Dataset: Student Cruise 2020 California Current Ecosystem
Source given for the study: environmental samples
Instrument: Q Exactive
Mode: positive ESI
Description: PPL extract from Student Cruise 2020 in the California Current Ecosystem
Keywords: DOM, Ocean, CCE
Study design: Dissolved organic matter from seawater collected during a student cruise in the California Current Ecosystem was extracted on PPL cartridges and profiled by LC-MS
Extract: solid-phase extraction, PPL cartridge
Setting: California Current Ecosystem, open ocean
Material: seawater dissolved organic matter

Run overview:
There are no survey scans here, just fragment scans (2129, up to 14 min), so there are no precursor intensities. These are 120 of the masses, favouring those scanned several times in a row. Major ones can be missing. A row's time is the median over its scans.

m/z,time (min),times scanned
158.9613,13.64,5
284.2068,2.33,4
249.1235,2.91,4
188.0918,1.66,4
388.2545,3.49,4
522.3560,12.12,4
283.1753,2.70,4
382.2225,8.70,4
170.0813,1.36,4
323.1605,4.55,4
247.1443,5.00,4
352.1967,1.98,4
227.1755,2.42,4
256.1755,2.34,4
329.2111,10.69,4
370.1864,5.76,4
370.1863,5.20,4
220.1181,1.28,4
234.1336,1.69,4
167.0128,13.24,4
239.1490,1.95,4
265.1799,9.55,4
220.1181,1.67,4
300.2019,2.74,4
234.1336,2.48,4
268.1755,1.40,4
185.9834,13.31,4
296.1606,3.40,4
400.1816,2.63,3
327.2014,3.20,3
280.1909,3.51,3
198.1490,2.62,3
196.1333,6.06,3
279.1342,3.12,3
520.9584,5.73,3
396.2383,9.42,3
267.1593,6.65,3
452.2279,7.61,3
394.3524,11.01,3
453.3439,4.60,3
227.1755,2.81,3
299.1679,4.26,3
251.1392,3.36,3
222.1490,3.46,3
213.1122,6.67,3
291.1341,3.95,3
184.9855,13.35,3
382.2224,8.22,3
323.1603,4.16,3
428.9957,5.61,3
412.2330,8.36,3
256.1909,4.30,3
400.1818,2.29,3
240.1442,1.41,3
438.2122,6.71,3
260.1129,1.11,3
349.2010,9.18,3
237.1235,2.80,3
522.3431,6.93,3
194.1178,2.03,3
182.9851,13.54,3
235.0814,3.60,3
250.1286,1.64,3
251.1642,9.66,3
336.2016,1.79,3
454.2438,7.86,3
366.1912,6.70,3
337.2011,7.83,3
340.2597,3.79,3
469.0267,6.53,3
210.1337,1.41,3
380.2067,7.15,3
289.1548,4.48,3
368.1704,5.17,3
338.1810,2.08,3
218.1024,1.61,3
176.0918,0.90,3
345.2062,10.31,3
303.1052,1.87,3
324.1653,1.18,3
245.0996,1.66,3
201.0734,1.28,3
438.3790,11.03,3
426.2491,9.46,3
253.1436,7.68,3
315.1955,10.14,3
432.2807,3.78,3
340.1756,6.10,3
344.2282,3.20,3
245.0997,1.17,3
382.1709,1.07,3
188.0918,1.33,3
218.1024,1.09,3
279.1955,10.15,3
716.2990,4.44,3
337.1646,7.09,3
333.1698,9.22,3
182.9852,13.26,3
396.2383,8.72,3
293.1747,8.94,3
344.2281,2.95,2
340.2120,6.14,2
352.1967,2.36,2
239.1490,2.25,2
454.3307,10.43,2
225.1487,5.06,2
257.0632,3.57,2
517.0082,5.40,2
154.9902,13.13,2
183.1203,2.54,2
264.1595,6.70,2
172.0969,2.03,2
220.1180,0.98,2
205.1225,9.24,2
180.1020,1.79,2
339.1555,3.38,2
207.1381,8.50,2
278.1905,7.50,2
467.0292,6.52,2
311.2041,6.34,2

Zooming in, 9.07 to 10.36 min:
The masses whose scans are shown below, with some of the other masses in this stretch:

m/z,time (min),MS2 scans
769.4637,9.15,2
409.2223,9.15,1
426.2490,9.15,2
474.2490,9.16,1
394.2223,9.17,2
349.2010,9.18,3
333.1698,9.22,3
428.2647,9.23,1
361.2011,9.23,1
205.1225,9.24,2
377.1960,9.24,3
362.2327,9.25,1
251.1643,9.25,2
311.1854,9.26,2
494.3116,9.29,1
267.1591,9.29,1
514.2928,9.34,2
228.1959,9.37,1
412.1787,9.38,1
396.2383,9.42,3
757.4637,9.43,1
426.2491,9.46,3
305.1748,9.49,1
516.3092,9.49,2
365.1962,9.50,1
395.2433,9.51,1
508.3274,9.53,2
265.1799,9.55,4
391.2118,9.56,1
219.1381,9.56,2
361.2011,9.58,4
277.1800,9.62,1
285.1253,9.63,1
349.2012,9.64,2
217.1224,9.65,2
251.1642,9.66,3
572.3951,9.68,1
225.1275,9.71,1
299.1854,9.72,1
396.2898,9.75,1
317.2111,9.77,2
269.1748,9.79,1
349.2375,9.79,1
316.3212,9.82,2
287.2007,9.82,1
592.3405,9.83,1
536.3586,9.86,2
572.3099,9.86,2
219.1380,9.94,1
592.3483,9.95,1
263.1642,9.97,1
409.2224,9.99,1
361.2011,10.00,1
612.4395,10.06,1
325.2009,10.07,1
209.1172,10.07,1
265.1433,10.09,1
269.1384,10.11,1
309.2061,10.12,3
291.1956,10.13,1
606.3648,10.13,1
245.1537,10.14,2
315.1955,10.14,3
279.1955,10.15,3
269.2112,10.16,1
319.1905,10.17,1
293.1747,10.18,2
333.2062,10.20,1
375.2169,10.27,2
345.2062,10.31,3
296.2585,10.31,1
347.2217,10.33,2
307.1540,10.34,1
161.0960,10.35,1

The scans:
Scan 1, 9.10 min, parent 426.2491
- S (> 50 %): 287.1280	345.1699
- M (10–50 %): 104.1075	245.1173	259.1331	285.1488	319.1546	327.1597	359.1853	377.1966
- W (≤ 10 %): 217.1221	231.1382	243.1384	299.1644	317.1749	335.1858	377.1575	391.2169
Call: C22H36NO7+; most likely C22H32O7 as [M+NH4]+. No structure assigned. Some main peaks are unassigned, so the spectrum may be mixed.

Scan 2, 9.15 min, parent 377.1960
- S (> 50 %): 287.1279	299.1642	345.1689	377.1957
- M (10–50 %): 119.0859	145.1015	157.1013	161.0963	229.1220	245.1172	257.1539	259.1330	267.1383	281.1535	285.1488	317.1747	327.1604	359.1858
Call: C21H29O6+; most likely C21H28O6 as [M+H]+. No structure assigned.
Assigned peaks: 119.0859 = C9H11+; 157.1013 = C12H13+; 161.0963 = C11H13O+; 245.1172 = C15H17O3+; 257.1539 = C17H21O2+; 259.1330 = C16H19O3+; 267.1383 = C18H19O2+; 285.1488 = C18H21O3+ (C3H8O3 lost); 287.1279 = C17H19O4+ (C4H10O2 lost); 299.1642 = C19H23O3+ (C2H6O3 lost); 317.1747 = C19H25O4+ (C2H4O2 lost); 327.1604 = C20H23O4+; 359.1858 = C21H27O5+ (H2O lost); 377.1957 = C21H29O6+ (precursor)

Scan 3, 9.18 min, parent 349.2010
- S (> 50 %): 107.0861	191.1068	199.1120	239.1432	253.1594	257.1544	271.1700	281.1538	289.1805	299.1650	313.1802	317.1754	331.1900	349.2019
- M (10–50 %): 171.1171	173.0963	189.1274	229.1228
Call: C20H29O5+; most likely C20H28O5 as [M+H]+. No structure assigned.
Assigned peaks: 107.0861 = C8H11+; 171.1171 = C13H15+; 173.0963 = C12H13O+; 189.1274 = C13H17O+; 191.1068 = C12H15O2+; 199.1120 = C14H15O+; 229.1228 = C15H17O2+; 239.1432 = C17H19O+; 253.1594 = C18H21O+; 257.1544 = C17H21O2+ (C3H8O3 lost); 271.1700 = C18H23O2+ (C2H6O3 lost); 281.1538 = C19H21O2+; 289.1805 = C18H25O3+ (C2H4O2 lost); 299.1650 = C19H23O3+; 313.1802 = C20H25O3+ (2 H2O lost); 317.1754 = C19H25O4+ (CH4O lost); 349.2019 = C20H29O5+ (precursor)

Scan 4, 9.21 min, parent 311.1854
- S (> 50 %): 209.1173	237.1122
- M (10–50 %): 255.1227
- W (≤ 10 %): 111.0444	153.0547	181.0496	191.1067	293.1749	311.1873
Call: C17H27O5+; most likely C17H26O5 as [M+H]+. No structure assigned.
Assigned peaks: 111.0444 = C6H7O2+; 153.0547 = C8H9O3+; 181.0496 = C9H9O4+; 191.1067 = C12H15O2+; 209.1173 = C12H17O3+; 237.1122 = C13H17O4+ (C4H10O lost); 255.1227 = C13H19O5+ (C4H8 lost); 293.1749 = C17H25O4+ (H2O lost); 311.1873 = C17H27O5+ (precursor)

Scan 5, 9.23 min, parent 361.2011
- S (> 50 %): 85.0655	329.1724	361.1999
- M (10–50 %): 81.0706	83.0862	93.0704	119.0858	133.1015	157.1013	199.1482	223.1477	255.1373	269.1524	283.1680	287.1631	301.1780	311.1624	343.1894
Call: Precursor loses C6H10O5 to 199.1482. Fragments with one fitting formula: 157.1013 C12H13+, 119.0858 C9H11+, 93.0704 C7H9+, 85.0655 C5H9O+, 83.0862 C6H11+, 81.0706 C6H9+.

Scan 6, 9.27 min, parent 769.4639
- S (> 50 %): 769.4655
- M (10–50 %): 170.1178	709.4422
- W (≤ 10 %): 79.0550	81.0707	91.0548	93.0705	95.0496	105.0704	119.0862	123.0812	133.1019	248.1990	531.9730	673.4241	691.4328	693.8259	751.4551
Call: Precursor loses H2O to 751.4551. Fragments with one fitting formula: 170.1178 C9H16NO2+, 123.0812 C8H11O+, 119.0862 C9H11+, 105.0704 C8H9+, 95.0496 C6H7O+, 93.0705 C7H9+, 91.0548 C7H7+, 79.0550 C6H7+.

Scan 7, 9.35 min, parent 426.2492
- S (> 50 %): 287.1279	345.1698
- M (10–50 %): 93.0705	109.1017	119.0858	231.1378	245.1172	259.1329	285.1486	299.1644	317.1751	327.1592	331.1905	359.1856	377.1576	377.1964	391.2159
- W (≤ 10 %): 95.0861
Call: C22H36NO7+; most likely C22H32O7 as [M+NH4]+. No structure assigned.
Assigned peaks: 93.0705 = C7H9+; 95.0861 = C7H11+; 109.1017 = C8H13+; 119.0858 = C9H11+; 231.1378 = C15H19O2+; 299.1644 = C19H23O3+; 317.1751 = C19H25O4+; 327.1592 = C20H23O4+; 331.1905 = C20H27O4+; 345.1698 = C20H25O5+; 359.1856 = C21H27O5+; 377.1964 = C21H29O6+

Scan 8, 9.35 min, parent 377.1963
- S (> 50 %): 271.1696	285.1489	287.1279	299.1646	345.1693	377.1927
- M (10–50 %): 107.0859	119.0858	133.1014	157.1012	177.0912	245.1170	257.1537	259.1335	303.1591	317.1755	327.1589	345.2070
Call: Precursor loses C2H4O2 to 317.1755. Fragments with one fitting formula: 157.1012 C12H13+, 119.0858 C9H11+, 107.0859 C8H11+.

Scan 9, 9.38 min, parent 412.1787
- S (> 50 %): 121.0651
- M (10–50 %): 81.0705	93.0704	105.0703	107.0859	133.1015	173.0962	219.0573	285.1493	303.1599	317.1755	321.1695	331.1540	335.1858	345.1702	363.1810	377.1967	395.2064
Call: Ranked ion formulas (unconfirmed): C20H30NO6S+, score 0.72. Under C20H30NO6S+: fragments: 363.1810 C20H27O6+, 345.1702 C20H25O5+, 335.1858 C19H27O5+, 331.1540 C19H23O5+, 317.1755 C19H25O4+, 303.1599 C18H23O4+, 285.1493 C18H21O3+, 173.0962 C12H13O+, 121.0651 C8H9O+, 107.0859 C8H11+, 105.0703 C8H9+, 93.0704 C7H9+, 81.0705 C6H9+.

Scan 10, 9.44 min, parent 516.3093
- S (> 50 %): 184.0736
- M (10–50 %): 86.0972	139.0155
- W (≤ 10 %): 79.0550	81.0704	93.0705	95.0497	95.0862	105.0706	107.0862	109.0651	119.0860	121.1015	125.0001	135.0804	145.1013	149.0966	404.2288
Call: Tentatively the lipid LPC 18:4 (C26H46NO7P, [M+H]+). This scan alone may not settle the call.
Assigned peaks: 79.0550 = C6H7+; 81.0704 = C6H9+; 86.0972 = C5H12N+; 93.0705 = C7H9+; 95.0497 = C6H7O+; 95.0862 = C7H11+; 105.0706 = C8H9+; 107.0862 = C8H11+; 109.0651 = C7H9O+; 119.0860 = C9H11+; 121.1015 = C9H13+; 125.0001 = C2H6O4P+; 135.0804 = C9H11O+; 139.0155 = C3H8O4P+; 149.0966 = C10H13O+; 184.0736 = C5H15NO4P+

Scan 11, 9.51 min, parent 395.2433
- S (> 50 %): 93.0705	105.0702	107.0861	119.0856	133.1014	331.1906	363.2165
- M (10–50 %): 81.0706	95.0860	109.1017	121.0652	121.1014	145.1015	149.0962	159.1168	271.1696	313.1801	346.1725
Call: C22H35O6+; most likely C22H34O6 as [M+H]+. No structure assigned.
Assigned peaks: 81.0706 = C6H9+; 93.0705 = C7H9+; 95.0860 = C7H11+; 105.0702 = C8H9+; 107.0861 = C8H11+; 109.1017 = C8H13+; 119.0856 = C9H11+; 121.0652 = C8H9O+; 121.1014 = C9H13+; 149.0962 = C10H13O+; 159.1168 = C12H15+; 313.1801 = C20H25O3+; 331.1906 = C20H27O4+

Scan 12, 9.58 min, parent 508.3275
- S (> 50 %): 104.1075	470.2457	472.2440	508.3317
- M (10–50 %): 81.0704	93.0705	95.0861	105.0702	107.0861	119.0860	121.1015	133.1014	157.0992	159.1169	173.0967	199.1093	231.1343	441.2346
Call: Fragments with one fitting formula: 159.1169 C12H15+, 121.1015 C9H13+, 119.0860 C9H11+, 107.0861 C8H11+, 105.0702 C8H9+, 104.1075 C5H14NO+, 95.0861 C7H11+, 93.0705 C7H9+, 81.0704 C6H9+.

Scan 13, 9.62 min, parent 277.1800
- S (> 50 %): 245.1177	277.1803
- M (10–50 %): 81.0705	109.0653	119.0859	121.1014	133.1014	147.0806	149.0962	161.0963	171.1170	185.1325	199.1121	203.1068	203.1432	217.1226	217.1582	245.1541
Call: Ion formula C17H25O3+; adduct and structure open.
Assigned peaks: 81.0705 = C6H9+; 109.0653 = C7H9O+; 119.0859 = C9H11+; 121.1014 = C9H13+; 147.0806 = C10H11O+; 149.0962 = C10H13O+; 161.0963 = C11H13O+; 171.1170 = C13H15+; 185.1325 = C14H17+ (C3H8O3 lost); 199.1121 = C14H15O+; 203.1068 = C13H15O2+ (C4H10O lost); 203.1432 = C14H19O+ (C3H6O2 lost); 217.1226 = C14H17O2+ (C3H8O lost); 245.1541 = C16H21O2+ (CH4O lost); 277.1803 = C17H25O3+ (precursor)

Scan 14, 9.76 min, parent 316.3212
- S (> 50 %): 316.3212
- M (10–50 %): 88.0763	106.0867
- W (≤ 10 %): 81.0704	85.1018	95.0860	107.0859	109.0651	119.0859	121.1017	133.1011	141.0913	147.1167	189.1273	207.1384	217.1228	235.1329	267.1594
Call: Tentative composition C19H42NO2+.
Assigned peaks: 81.0704 = C6H9+; 85.1018 = C6H13+; 88.0763 = C4H10NO+; 95.0860 = C7H11+; 106.0867 = C4H12NO2+; 107.0859 = C8H11+; 121.1017 = C9H13+; 316.3212 = C19H42NO2+ (precursor)

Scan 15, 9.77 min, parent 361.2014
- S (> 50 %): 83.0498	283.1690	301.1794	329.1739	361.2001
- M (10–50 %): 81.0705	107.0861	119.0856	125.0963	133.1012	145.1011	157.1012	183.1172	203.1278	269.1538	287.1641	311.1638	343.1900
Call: Ion formula C21H29O5+; adduct and structure open.
Assigned peaks: 81.0705 = C6H9+; 83.0498 = C5H7O+; 107.0861 = C8H11+; 119.0856 = C9H11+; 125.0963 = C8H13O+; 157.1012 = C12H13+; 183.1172 = C14H15+; 203.1278 = C10H19O4+; 269.1538 = C18H21O2+ (C3H8O3 lost); 361.2001 = C21H29O5+ (precursor)

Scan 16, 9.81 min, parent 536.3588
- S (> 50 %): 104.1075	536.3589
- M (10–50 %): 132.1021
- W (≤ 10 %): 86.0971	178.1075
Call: Ion formula C30H50NO7+; adduct and structure open. This scan alone may not settle the call.
Assigned peaks: 86.0971 = C5H12N+; 104.1075 = C5H14NO+; 132.1021 = C6H14NO2+; 178.1075 = C7H16NO4+; 536.3589 = C30H50NO7+ (precursor)

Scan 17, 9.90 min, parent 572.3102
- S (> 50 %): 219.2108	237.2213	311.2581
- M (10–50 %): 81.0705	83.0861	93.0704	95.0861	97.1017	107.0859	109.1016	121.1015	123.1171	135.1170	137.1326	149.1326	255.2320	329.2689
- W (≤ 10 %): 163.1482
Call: Likely the lipid SQMG 16:1 (C25H46O11S, [M+NH4]+).
Assigned peaks: 81.0705 = C6H9+; 83.0861 = C6H11+; 93.0704 = C7H9+; 95.0861 = C7H11+; 97.1017 = C7H13+; 107.0859 = C8H11+; 109.1016 = C8H13+; 121.1015 = C9H13+; 123.1171 = C9H15+; 135.1170 = C10H15+; 137.1326 = C10H17+; 149.1326 = C11H17+; 163.1482 = C12H19+; 219.2108 = C16H27+; 237.2213 = C16H29O+; 255.2320 = C16H31O2+; 311.2581 = C19H35O3+; 329.2689 = C19H37O4+

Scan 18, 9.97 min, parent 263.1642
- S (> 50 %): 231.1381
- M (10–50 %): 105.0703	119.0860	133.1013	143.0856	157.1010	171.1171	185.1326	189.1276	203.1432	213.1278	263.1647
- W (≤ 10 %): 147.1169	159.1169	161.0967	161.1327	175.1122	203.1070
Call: Ion formula C16H23O3+; adduct and structure open.
Assigned peaks: 105.0703 = C8H9+; 119.0860 = C9H11+; 143.0856 = C11H11+; 147.1169 = C11H15+; 157.1010 = C12H13+; 159.1169 = C12H15+; 161.0967 = C11H13O+; 161.1327 = C12H17+; 171.1171 = C13H15+ (C3H8O3 lost); 175.1122 = C12H15O+ (C4H8O2 lost); 185.1326 = C14H17+ (C2H6O3 lost); 189.1276 = C13H17O+ (C3H6O2 lost); 203.1070 = C13H15O2+ (C3H8O lost); 203.1432 = C14H19O+ (C2H4O2 lost); 213.1278 = C15H17O+; 231.1381 = C15H19O2+ (CH4O lost); 263.1647 = C16H23O3+ (precursor)

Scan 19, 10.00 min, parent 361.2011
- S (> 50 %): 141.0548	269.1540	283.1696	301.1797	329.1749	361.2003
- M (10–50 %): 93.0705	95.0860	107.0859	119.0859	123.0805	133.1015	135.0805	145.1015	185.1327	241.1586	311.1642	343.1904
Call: Ion formula C21H29O5+; adduct and structure open.
Assigned peaks: 93.0705 = C7H9+; 95.0860 = C7H11+; 107.0859 = C8H11+; 119.0859 = C9H11+; 123.0805 = C8H11O+; 135.0805 = C9H11O+; 141.0548 = C7H9O3+; 185.1327 = C14H17+; 241.1586 = C17H21O+; 269.1540 = C18H21O2+ (C3H8O3 lost); 283.1696 = C19H23O2+ (C2H6O3 lost); 311.1642 = C20H23O3+; 329.1749 = C20H25O4+ (CH4O lost); 343.1904 = C21H27O4+ (H2O lost); 361.2003 = C21H29O5+ (precursor)

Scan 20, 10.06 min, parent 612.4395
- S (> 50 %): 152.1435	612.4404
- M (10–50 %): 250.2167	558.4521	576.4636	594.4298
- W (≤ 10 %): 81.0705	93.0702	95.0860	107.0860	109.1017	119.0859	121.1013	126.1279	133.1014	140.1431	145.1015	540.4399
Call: Precursor loses H2O to 594.4298, HCl to 576.4636. Fragments with one fitting formula: 152.1435 C10H18N+, 126.1279 C8H16N+, 121.1013 C9H13+, 119.0859 C9H11+, 109.1017 C8H13+, 107.0860 C8H11+, 95.0860 C7H11+, 93.0702 C7H9+, 81.0705 C6H9+.

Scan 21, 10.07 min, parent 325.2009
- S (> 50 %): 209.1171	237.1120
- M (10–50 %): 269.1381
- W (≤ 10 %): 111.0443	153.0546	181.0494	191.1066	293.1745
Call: C18H29O5+; most likely C18H28O5 as [M+H]+. No structure assigned.
Assigned peaks: 111.0443 = C6H7O2+; 153.0546 = C8H9O3+; 181.0494 = C9H9O4+; 191.1066 = C12H15O2+; 209.1171 = C12H17O3+; 237.1120 = C13H17O4+ (C5H12O lost)

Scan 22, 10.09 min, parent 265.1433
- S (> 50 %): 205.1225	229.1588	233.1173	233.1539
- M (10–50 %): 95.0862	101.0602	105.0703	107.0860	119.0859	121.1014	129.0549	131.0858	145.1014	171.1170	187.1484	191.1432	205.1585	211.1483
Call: Precursor loses CH4O to 233.1173, C2H4O2 to 205.1225, C2H2O3 to 191.1432, C6H10O4 to 119.0859. Fragments with one fitting formula: 171.1170 C13H15+, 131.0858 C10H11+, 129.0549 C6H9O3+, 121.1014 C9H13+, 119.0859 C9H11+, 107.0860 C8H11+, 105.0703 C8H9+, 101.0602 C5H9O2+, 95.0862 C7H11+.

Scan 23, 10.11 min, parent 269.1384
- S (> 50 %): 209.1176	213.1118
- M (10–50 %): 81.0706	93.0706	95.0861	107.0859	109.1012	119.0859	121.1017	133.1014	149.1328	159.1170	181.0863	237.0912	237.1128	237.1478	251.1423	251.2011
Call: C14H21O5+; most likely C14H20O5 as [M+H]+. No structure assigned.
Assigned peaks: 81.0706 = C6H9+; 93.0706 = C7H9+; 95.0861 = C7H11+; 107.0859 = C8H11+; 109.1012 = C8H13+; 119.0859 = C9H11+; 121.1017 = C9H13+; 149.1328 = C11H17+; 159.1170 = C12H15+; 181.0863 = C10H13O3+ (C4H8O2 lost); 209.1176 = C12H17O3+ (C2H4O2 lost); 237.1128 = C13H17O4+ (CH4O lost)

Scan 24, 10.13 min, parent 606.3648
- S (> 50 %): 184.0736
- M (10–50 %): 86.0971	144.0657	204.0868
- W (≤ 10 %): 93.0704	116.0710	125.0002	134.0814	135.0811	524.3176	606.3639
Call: Ranked ion formulas (unconfirmed): C33H52NO9+, score 0.55. Under C33H52NO9+: assigned ions: 204.0868 C8H14NO5+, 135.0811 C9H11O+, 93.0704 C7H9+.

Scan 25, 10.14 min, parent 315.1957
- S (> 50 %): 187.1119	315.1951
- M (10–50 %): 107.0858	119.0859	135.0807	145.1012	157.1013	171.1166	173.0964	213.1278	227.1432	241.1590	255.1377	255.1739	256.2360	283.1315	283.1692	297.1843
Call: Ion formula C20H27O3+; adduct and structure open.
Assigned peaks: 107.0858 = C8H11+; 119.0859 = C9H11+; 135.0807 = C9H11O+; 157.1013 = C12H13+; 171.1166 = C13H15+; 173.0964 = C12H13O+; 187.1119 = C13H15O+; 213.1278 = C15H17O+; 227.1432 = C16H19O+ (C4H8O2 lost); 241.1590 = C17H21O+ (C3H6O2 lost); 315.1951 = C20H27O3+ (precursor)

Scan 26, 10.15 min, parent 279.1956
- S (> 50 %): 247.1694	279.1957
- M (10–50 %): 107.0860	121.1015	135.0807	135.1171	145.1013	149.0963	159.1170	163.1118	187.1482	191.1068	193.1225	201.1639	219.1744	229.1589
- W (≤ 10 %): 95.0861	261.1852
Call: Ion formula C17H27O3+; adduct and structure open.
Assigned peaks: 95.0861 = C7H11+; 107.0860 = C8H11+; 121.1015 = C9H13+; 135.0807 = C9H11O+; 135.1171 = C10H15+; 149.0963 = C10H13O+; 159.1170 = C12H15+; 163.1118 = C11H15O+; 187.1482 = C14H19+ (C3H8O3 lost); 191.1068 = C12H15O2+ (C5H12O lost); 193.1225 = C12H17O2+ (C5H10O lost); 201.1639 = C15H21+ (C2H6O3 lost); 219.1744 = C15H23O+ (C2H4O2 lost); 229.1589 = C16H21O+; 247.1694 = C16H23O2+ (CH4O lost); 261.1852 = C17H25O2+ (H2O lost); 279.1957 = C17H27O3+ (precursor)

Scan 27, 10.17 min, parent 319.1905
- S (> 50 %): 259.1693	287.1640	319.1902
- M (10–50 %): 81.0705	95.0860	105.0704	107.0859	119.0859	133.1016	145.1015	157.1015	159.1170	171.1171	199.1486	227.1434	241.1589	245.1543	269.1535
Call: Ion formula C19H27O4+; adduct and structure open.
Assigned peaks: 81.0705 = C6H9+; 95.0860 = C7H11+; 105.0704 = C8H9+; 107.0859 = C8H11+; 119.0859 = C9H11+; 157.1015 = C12H13+; 159.1170 = C12H15+; 171.1171 = C13H15+; 199.1486 = C15H19+; 227.1434 = C16H19O+ (C3H8O3 lost); 241.1589 = C17H21O+ (C2H6O3 lost); 245.1543 = C16H21O2+ (C3H6O2 lost); 259.1693 = C17H23O2+ (C2H4O2 lost); 319.1902 = C19H27O4+ (precursor)

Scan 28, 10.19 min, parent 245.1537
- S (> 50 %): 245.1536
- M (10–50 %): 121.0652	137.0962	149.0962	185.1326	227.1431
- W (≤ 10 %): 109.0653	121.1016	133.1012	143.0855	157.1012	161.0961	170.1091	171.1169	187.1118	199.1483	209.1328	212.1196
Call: Ion formula C16H21O2+; adduct and structure open.
Assigned peaks: 109.0653 = C7H9O+; 121.0652 = C8H9O+; 121.1016 = C9H13+; 137.0962 = C9H13O+; 143.0855 = C11H11+; 149.0962 = C10H13O+ (C6H8O lost); 157.1012 = C12H13+ (C4H8O2 lost); 161.0961 = C11H13O+ (C5H8O lost); 170.1091 = C13H14+•; 171.1169 = C13H15+ (C3H6O2 lost); 185.1326 = C14H17+ (C2H4O2 lost); 187.1118 = C13H15O+ (C3H6O lost); 199.1483 = C15H19+ (CH2O2 lost); 209.1328 = C16H17+ (2 H2O lost); 212.1196 = C15H16O+•; 227.1431 = C16H19O+ (H2O lost); 245.1536 = C16H21O2+ (precursor)

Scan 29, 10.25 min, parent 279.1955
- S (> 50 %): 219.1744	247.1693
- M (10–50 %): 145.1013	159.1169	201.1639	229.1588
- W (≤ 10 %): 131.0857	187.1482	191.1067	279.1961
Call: Ion formula C17H27O3+; adduct and structure open.
Assigned peaks: 131.0857 = C10H11+; 159.1169 = C12H15+; 187.1482 = C14H19+ (C3H8O3 lost); 191.1067 = C12H15O2+ (C5H12O lost); 201.1639 = C15H21+ (C2H6O3 lost); 219.1744 = C15H23O+ (C2H4O2 lost); 229.1588 = C16H21O+; 247.1693 = C16H23O2+ (CH4O lost); 279.1961 = C17H27O3+ (precursor)

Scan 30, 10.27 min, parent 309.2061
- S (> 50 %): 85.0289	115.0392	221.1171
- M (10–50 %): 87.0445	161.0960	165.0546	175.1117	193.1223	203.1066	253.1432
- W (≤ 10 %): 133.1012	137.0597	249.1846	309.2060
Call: C18H29O4+; most likely C18H28O4 as [M+H]+. No structure assigned.
Assigned peaks: 85.0289 = C4H5O2+; 87.0445 = C4H7O2+; 115.0392 = C5H7O3+; 137.0597 = C8H9O2+; 161.0960 = C11H13O+; 165.0546 = C9H9O3+; 175.1117 = C12H15O+; 193.1223 = C12H17O2+; 221.1171 = C13H17O3+ (C5H12O lost); 309.2060 = C18H29O4+ (precursor)

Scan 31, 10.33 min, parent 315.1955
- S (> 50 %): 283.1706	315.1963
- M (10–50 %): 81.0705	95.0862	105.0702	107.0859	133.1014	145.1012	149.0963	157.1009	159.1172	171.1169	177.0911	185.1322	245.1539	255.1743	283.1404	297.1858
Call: Ion formula C20H27O3+; adduct and structure open.
Assigned peaks: 81.0705 = C6H9+; 95.0862 = C7H11+; 105.0702 = C8H9+; 107.0859 = C8H11+; 149.0963 = C10H13O+; 157.1009 = C12H13+; 159.1172 = C12H15+; 171.1169 = C13H15+; 177.0911 = C11H13O2+; 185.1322 = C14H17+; 245.1539 = C16H21O2+ (C4H6O lost); 255.1743 = C18H23O+ (C2H4O2 lost); 283.1706 = C19H23O2+ (CH4O lost); 297.1858 = C20H25O2+ (H2O lost); 315.1963 = C20H27O3+ (precursor)

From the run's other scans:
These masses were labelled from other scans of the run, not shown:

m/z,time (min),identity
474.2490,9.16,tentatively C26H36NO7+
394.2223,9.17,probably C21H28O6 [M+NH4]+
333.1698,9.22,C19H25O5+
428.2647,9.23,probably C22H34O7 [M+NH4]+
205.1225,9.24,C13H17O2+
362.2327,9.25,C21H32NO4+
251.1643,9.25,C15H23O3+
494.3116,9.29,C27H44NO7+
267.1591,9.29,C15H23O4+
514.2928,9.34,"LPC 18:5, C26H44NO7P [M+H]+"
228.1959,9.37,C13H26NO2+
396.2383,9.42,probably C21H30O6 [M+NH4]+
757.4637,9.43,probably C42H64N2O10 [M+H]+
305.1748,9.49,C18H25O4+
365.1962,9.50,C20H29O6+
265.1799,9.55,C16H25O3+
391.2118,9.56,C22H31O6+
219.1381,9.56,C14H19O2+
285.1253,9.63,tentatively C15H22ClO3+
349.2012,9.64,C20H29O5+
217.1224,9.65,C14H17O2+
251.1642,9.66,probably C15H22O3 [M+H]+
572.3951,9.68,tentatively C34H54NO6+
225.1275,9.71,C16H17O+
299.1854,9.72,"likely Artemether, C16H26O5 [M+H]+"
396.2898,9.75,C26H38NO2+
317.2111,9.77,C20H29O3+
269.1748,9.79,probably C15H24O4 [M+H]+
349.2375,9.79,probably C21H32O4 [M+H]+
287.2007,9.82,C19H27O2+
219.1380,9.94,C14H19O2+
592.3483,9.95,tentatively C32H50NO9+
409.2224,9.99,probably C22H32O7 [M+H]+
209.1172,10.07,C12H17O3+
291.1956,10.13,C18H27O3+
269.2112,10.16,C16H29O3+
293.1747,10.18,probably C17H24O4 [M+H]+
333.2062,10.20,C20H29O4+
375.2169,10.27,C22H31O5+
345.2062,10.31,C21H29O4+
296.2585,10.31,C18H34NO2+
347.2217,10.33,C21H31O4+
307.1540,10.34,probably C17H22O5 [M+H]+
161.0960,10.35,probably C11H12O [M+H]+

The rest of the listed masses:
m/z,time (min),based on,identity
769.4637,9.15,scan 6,unknown
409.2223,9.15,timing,probably [M+H]+ of the molecule that gives 426.2490 (C22H32O7)
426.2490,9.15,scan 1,probably C22H32O7 [M+NH4]+ (the spectrum may be mixed)
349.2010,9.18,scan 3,probably C20H28O5 [M+H]+
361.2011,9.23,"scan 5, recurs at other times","unknown (perhaps background, or a peak's tail)"
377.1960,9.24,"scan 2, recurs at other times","probably C21H28O6 [M+H]+ (perhaps background, or a peak's tail)"
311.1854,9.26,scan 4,probably C17H26O5 [M+H]+
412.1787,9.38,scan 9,unknown
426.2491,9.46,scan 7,probably C22H32O7 [M+NH4]+
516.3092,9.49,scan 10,"tentatively LPC 18:4, C26H46NO7P [M+H]+"
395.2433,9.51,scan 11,probably C22H34O6 [M+H]+
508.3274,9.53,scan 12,unknown
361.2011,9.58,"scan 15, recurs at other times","C21H29O5+ (perhaps background, or a peak's tail)"
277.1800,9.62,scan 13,C17H25O3+
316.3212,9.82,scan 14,tentatively C19H42NO2+
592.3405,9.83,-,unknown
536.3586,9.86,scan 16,probably C30H50NO7+
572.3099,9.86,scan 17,"likely SQMG 16:1, C25H46O11S [M+NH4]+"
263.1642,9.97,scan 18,C16H23O3+
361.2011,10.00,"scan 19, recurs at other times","C21H29O5+ (perhaps background, or a peak's tail)"
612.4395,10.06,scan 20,unknown
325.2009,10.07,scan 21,probably C18H28O5 [M+H]+
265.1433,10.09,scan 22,unknown
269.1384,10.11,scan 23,probably C14H20O5 [M+H]+
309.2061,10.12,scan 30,probably C18H28O4 [M+H]+
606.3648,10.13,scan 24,unknown
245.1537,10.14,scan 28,C16H21O2+
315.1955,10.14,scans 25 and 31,C20H27O3+
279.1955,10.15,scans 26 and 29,C17H27O3+
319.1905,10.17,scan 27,C19H27O4+

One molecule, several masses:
- At 9.15 min, 2 masses probably come from one molecule, C22H32O7: 426.2490 [M+NH4]+ and 409.2223 [M+H]+.